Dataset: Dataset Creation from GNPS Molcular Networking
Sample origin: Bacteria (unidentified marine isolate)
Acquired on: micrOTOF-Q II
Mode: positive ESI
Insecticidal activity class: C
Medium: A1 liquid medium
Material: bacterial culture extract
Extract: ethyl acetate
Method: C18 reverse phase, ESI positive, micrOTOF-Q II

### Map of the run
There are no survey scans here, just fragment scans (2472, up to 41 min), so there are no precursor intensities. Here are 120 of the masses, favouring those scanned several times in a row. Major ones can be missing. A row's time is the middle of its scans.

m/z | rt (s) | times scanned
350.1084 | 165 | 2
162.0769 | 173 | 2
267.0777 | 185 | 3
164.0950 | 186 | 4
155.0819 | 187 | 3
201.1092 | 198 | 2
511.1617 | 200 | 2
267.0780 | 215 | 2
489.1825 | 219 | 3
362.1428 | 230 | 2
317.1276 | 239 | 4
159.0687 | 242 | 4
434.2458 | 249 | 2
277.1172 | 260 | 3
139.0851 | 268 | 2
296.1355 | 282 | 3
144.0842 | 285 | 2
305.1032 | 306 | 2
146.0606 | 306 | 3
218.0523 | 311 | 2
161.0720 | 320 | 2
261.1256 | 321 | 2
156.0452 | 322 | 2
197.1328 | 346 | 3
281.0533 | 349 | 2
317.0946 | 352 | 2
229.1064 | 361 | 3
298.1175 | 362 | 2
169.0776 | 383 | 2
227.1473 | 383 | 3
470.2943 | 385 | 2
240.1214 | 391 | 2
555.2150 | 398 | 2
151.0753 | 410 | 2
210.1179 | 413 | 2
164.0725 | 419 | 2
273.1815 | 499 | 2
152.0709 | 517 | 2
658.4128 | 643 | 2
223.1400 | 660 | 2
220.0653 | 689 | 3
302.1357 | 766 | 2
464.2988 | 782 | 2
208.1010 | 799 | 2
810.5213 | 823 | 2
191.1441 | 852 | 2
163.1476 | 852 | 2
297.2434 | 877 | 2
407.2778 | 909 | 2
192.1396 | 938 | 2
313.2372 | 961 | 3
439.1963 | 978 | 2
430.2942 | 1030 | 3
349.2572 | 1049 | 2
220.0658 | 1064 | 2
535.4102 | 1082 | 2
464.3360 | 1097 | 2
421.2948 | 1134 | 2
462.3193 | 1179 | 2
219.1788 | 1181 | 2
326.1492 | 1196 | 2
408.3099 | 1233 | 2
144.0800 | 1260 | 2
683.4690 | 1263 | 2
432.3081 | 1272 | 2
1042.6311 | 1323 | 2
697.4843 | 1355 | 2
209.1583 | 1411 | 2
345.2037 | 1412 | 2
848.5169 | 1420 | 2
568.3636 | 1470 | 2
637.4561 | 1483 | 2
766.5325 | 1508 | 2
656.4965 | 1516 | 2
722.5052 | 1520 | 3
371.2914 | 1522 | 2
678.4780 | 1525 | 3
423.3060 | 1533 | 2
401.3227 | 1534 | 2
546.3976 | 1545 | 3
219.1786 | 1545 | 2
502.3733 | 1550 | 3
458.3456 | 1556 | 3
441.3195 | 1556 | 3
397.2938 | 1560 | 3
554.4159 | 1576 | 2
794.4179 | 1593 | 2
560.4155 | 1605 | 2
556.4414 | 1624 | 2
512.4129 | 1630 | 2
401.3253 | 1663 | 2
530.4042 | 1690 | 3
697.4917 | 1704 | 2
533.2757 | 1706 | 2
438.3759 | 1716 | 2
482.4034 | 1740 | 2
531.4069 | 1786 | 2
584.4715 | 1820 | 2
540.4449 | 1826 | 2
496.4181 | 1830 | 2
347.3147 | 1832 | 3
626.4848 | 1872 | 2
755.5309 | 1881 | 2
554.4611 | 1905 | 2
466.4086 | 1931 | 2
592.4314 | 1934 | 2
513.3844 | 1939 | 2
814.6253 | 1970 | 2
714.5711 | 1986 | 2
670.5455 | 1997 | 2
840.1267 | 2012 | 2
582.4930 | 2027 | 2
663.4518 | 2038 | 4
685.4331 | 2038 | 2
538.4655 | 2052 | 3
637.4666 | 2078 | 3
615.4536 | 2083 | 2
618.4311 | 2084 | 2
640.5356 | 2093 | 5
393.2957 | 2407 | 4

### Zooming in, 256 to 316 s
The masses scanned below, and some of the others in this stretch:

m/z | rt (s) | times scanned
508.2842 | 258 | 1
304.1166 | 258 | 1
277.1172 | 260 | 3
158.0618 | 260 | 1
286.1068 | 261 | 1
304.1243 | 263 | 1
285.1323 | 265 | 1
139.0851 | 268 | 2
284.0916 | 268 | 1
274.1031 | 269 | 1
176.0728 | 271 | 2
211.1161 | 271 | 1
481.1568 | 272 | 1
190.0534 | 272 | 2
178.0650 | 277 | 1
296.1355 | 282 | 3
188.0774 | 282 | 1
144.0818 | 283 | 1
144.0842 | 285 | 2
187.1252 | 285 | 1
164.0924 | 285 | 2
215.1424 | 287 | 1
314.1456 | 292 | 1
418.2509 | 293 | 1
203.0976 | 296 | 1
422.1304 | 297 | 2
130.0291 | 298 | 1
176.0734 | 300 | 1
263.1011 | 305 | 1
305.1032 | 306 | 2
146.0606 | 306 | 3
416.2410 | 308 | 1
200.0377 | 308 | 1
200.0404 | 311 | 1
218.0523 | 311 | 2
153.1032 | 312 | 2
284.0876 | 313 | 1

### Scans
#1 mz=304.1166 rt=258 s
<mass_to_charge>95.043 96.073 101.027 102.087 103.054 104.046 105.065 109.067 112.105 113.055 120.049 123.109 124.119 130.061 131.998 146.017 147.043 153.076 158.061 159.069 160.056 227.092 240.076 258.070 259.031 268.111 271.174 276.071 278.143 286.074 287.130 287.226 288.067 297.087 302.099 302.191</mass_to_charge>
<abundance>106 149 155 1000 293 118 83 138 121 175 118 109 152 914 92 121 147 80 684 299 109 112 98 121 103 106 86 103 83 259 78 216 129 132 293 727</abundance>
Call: Neutral losses: C6H10O4 to 158.061. Low-mass fragments fit 103.054 C8H7+. Formula: undetermined. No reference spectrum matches.

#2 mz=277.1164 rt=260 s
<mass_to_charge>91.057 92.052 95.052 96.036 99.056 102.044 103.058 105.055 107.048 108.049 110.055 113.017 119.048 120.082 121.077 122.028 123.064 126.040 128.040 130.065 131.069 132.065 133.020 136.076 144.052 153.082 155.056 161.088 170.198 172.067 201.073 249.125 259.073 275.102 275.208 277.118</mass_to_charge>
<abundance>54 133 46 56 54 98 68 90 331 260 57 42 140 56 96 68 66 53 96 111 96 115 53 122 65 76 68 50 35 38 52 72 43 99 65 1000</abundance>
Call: Ion formula C14H17N2O4+; adduct and structure open. This scan alone may not settle the call.

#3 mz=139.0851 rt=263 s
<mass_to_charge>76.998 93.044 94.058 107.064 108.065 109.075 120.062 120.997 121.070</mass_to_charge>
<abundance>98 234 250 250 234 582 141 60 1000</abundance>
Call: Ion formula C7H11N2O+; adduct and structure open. This scan alone may not settle the call. Much of the strong signal is not assigned to this ion.

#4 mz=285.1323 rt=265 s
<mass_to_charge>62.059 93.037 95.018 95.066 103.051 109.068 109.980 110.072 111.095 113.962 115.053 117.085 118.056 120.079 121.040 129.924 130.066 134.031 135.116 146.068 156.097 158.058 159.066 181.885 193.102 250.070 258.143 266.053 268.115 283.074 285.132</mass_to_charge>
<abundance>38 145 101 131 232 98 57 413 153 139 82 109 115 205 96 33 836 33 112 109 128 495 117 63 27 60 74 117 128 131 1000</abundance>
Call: Tentative composition C15H17N4O2+. Likely class: Carboxylic acids and derivatives. This scan alone may not settle the call.
Fragment ions: 103.051 C3H7N2O2+ | 110.072 C5H8N3+ | 115.053 C9H7+ | 120.079 C8H10N+ | 121.040 C6H5N2O+ | 130.066 C9H8N+ | 159.066 C8H7N4+ | 285.132 precursor
Possible structures (probability): Phe-his, NC(Cc1ccccc1)C(=O)NC(Cc1cnc[nH]1)C(=O)O as [M+H-H2O]+ 0.24 | CYCLO(-HIS-PHE), O=C1NC(Cc2cnc[nH]2)C(=O)NC1Cc1ccccc1 as [M+H]+ 0.23 | not listed 0.53

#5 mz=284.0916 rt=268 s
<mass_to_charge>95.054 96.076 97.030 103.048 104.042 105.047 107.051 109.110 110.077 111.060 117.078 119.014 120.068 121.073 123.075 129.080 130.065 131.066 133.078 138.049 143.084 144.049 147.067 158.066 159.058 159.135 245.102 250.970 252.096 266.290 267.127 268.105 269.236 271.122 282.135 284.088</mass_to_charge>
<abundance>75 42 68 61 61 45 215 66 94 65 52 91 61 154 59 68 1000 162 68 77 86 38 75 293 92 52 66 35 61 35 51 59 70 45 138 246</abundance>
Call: Low-mass fragments fit 130.065 C9H8N+, 103.048 C3H7N2O2+. Often a marker: 130.065 (indole methylene); isomers are possible. Formula: undetermined. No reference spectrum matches.

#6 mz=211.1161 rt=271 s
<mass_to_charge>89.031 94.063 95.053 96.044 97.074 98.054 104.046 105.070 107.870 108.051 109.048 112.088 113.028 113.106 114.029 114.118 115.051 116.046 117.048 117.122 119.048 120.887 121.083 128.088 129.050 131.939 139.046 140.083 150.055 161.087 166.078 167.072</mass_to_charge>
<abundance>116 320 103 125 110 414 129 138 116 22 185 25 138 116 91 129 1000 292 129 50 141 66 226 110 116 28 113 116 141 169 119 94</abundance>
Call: Low-mass fragments fit 113.106 C6H13N2+, 109.048 C3H9O4+. Formula: undetermined. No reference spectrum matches.

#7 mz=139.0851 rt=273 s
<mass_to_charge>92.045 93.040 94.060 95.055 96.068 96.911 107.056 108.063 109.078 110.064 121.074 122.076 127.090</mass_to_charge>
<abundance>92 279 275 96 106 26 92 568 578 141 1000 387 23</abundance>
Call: Tentative composition C7H11N2O+. This scan alone may not settle the call.

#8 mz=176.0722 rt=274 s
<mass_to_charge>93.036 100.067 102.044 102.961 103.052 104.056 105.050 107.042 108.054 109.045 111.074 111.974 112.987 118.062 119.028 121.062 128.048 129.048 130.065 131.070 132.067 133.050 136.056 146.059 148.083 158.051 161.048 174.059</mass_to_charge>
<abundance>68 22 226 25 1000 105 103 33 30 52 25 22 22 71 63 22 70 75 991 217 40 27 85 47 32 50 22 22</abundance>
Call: Neutral losses: CH2O2 to 130.065. Formula candidates: C10H10NO2+ 0.71. If right, neutral C10H9NO2, [M+H]+. Assuming C10H10NO2+: fragments: 146.059 C9H8NO+, 130.065 C9H8N+, 128.048 C9H6N+, 103.052 C8H7+. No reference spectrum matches.

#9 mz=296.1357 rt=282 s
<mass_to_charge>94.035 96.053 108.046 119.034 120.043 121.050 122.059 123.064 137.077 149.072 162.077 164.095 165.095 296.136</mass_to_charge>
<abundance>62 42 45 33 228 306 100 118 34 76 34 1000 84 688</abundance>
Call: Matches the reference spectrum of N6,N6-Dimethyladenosine. Formula C12H17N5O4, ion [M+H]+, structure CN(C)c1ncnc2c1ncn2C1OC(CO)C(O)C1O.
Fragment ions: 120.043 C7H6NO+ | 122.059 C7H8NO+ | 123.064 C4H11O4+ | 149.072 C8H9N2O+ | 296.136 precursor

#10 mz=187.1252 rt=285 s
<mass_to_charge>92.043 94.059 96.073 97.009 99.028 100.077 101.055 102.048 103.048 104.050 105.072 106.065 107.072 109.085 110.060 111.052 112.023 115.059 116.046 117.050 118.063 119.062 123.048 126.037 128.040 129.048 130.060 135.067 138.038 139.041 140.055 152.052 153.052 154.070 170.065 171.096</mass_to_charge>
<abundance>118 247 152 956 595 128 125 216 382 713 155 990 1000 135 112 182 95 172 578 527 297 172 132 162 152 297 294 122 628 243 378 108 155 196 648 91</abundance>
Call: Neutral losses: C5H8 to 119.062. Formula: undetermined. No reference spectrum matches.

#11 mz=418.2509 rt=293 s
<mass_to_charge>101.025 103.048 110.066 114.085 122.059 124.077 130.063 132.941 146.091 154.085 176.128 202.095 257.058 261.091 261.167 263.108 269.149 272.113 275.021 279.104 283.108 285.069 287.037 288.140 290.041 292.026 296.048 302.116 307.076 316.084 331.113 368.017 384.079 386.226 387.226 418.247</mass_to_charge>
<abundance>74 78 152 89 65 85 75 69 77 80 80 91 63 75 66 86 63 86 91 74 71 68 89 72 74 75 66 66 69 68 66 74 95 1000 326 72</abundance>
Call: Neutral losses: CH4O to 386.226. Low-mass fragments fit 103.048 C3H7N2O2+. Formula: undetermined. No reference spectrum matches.

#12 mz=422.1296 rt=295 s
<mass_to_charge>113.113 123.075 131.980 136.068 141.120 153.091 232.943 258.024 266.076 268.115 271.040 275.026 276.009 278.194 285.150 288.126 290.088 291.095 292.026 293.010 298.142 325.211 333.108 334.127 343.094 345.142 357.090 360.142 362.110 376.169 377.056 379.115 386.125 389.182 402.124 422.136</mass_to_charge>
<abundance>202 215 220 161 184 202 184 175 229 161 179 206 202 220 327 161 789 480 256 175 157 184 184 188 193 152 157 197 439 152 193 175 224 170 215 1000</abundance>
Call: Neutral losses: HF to 402.124, C2H4O2 to 362.110, C5H8O4 to 290.088. Formula: undetermined. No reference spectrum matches.

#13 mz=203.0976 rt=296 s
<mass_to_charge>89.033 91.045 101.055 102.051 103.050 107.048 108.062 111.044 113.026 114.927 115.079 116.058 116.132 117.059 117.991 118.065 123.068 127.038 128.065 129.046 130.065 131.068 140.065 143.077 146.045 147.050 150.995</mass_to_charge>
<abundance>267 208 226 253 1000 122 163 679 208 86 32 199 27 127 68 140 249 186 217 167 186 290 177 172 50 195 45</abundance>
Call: Neutral losses: C2H4O2 to 143.077, C2H5NO2 to 128.065. Formula: undetermined. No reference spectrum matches.

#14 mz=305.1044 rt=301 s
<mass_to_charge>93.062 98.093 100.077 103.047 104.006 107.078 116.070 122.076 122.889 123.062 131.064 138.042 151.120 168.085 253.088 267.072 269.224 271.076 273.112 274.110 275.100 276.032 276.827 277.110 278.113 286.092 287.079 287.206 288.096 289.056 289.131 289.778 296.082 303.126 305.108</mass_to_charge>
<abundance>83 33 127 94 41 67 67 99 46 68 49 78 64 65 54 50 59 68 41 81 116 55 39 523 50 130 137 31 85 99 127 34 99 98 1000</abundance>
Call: Neutral losses: CO to 277.110. Formula: undetermined. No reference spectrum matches.

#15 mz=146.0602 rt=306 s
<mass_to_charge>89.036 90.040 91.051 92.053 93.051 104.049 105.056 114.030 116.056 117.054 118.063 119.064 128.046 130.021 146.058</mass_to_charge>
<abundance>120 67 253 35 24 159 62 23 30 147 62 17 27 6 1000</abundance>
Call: Ion formula C9H8NO+; adduct and structure open.

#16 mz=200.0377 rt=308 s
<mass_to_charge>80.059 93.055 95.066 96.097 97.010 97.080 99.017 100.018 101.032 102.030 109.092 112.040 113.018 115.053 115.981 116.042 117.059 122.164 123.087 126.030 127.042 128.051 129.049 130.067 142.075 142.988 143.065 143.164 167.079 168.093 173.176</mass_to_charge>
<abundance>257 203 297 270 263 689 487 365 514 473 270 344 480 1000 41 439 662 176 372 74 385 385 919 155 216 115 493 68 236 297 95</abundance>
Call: Low-mass fragments fit 112.040 C5H6NO2+, 99.017 C3H3N2O2+. Formula: undetermined. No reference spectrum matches.

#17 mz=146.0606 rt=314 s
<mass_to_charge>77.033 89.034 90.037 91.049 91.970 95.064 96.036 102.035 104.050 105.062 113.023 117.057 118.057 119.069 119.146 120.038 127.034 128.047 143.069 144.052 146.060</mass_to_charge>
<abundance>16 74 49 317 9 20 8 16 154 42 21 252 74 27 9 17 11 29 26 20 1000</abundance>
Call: Ion formula C9H8NO+; adduct and structure open.

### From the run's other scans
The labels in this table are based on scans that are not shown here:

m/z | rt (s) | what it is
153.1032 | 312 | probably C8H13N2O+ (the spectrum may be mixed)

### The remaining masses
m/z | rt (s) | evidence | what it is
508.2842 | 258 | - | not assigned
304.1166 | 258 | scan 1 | not assigned
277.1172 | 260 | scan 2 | probably C14H17N2O4+
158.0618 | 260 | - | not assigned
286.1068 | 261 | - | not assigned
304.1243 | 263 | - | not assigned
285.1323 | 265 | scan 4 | tentatively C15H17N4O2+
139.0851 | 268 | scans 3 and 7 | probably C7H11N2O+ (the spectrum may be mixed)
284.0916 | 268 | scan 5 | not assigned
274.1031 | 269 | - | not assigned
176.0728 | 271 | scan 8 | not assigned
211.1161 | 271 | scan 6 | not assigned
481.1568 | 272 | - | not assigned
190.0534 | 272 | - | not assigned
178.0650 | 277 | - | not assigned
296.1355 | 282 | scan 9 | putatively N6,N6-Dimethyladenosine, C12H17N5O4 [M+H]+
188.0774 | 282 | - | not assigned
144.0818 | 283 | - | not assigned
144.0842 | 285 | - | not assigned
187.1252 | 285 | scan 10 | not assigned
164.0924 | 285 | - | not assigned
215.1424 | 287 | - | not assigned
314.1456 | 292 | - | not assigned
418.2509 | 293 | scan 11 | not assigned
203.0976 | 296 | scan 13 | not assigned
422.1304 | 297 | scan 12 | not assigned
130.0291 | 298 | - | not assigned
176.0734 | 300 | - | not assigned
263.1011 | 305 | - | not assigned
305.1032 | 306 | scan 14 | not assigned
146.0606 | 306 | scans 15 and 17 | probably C9H8NO+
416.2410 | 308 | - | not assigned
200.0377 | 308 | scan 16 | not assigned
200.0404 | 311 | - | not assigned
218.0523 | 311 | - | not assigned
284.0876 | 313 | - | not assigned